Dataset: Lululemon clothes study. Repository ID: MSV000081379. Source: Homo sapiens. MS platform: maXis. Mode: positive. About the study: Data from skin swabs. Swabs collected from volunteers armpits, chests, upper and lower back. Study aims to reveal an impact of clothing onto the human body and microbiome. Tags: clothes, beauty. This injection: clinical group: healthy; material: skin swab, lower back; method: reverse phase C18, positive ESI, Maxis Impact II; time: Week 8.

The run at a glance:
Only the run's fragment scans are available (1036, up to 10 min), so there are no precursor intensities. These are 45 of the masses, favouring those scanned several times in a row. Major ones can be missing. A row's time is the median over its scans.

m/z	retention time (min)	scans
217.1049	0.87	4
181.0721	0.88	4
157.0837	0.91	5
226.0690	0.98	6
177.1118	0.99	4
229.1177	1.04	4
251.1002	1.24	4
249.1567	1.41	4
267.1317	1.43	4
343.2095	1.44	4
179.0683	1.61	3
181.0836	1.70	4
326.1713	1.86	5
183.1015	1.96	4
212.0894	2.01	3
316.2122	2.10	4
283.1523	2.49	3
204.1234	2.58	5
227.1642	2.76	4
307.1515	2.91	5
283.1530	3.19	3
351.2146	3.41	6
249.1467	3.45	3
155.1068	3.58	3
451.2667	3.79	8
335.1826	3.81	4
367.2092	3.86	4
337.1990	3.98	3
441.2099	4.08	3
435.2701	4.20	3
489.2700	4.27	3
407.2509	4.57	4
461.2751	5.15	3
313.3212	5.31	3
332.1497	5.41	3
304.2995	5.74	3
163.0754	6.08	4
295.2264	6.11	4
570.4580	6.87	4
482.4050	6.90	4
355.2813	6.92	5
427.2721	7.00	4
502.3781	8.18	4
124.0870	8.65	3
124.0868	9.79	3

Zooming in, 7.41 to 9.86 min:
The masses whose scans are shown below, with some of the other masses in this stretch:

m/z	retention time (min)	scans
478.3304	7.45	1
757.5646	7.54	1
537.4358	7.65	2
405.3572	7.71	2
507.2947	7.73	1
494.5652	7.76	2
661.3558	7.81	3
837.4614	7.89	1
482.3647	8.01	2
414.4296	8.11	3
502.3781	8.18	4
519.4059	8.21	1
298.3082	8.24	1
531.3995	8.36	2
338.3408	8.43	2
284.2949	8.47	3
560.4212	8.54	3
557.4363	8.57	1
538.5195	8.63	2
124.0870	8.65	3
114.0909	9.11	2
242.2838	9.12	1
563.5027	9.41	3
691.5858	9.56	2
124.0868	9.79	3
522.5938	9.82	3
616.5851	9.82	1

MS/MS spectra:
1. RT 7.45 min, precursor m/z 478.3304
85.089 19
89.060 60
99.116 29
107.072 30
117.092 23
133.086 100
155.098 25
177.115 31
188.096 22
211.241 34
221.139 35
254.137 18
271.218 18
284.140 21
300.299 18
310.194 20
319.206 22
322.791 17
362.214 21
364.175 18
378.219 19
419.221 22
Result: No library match. Candidate ion formulas, none certain: C24H49NO6P+, score 0.27. Fragments with one fitting formula: 99.116 C7H15+, 89.060 C4H9O2+. Often a marker: 89.060 (polyethylene glycol unit); isomers are possible.

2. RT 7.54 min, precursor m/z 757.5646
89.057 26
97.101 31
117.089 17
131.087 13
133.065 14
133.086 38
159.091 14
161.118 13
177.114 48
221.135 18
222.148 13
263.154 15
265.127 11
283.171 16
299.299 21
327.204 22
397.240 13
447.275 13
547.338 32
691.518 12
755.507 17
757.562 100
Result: Ion formula probably C39H81O13+. This scan alone may not settle the call.

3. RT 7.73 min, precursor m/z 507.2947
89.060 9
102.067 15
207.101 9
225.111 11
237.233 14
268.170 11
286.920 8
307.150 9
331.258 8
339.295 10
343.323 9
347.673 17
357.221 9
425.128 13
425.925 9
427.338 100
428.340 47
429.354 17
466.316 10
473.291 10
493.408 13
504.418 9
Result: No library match. Formula: undetermined. Mass differences fit SO3 to 427.338. Fragments with one fitting formula: 89.060 C4H9O2+.

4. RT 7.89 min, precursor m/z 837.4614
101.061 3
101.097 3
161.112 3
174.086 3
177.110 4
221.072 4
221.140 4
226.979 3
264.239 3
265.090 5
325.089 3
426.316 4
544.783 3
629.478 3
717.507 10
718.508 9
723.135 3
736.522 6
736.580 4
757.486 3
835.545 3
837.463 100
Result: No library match. Formula: undetermined. Fragments with one fitting formula: 101.061 C5H9O2+.

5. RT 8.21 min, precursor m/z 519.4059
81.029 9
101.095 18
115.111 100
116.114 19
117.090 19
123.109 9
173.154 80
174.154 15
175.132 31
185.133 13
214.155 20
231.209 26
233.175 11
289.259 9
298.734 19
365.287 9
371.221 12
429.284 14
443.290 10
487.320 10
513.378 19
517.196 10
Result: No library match. Candidate ion formulas, none certain: C32H55O5+, score 0.36.

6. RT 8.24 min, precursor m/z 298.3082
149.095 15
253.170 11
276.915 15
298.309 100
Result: Ion formula probably C19H40NO+. This scan alone may not settle the call.

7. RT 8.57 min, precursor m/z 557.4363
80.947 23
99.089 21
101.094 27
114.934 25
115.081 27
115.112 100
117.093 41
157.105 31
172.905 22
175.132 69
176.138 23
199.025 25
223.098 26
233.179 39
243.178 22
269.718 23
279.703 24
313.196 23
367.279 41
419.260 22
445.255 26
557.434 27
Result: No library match. Formula: undetermined. Fragments with one fitting formula: 117.093 C6H13O2+.

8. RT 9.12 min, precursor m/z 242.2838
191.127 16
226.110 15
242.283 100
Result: Ion formula probably C16H36N+. This scan alone may not settle the call.

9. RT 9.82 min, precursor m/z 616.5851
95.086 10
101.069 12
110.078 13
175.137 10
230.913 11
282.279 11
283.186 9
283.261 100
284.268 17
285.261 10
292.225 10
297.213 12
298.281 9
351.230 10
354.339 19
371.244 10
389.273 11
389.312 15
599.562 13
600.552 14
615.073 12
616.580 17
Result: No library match. Candidate ion formulas, none certain: C37H78NO5+, score 0.69. If right, neutral C37H74O5, [M+NH4]+. Under C37H78NO5+: fragments: 600.552 C36H74NO5+, 599.562 C37H75O5+, 285.261 C21H33+, 283.261 C18H35O2+, 282.279 C18H36NO+, 95.086 C7H11+. Mass differences fit NH3 to 599.562.

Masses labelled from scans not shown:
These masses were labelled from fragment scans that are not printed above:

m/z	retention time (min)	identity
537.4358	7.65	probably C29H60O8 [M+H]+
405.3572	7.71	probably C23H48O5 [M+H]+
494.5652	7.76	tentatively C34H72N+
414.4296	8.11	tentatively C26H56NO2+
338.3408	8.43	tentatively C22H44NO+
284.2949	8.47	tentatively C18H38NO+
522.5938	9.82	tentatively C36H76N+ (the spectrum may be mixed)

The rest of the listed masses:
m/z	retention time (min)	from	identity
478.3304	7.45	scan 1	unknown
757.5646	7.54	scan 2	tentatively C39H81O13+
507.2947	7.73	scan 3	unknown
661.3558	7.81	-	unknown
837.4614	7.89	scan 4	unknown
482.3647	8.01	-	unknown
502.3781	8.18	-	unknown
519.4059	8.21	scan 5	unknown
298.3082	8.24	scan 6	tentatively C19H40NO+
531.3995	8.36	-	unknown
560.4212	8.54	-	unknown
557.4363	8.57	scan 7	unknown
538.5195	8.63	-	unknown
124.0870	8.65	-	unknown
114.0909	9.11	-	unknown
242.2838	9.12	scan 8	tentatively C16H36N+
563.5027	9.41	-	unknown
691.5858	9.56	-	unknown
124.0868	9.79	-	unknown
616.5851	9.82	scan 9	unknown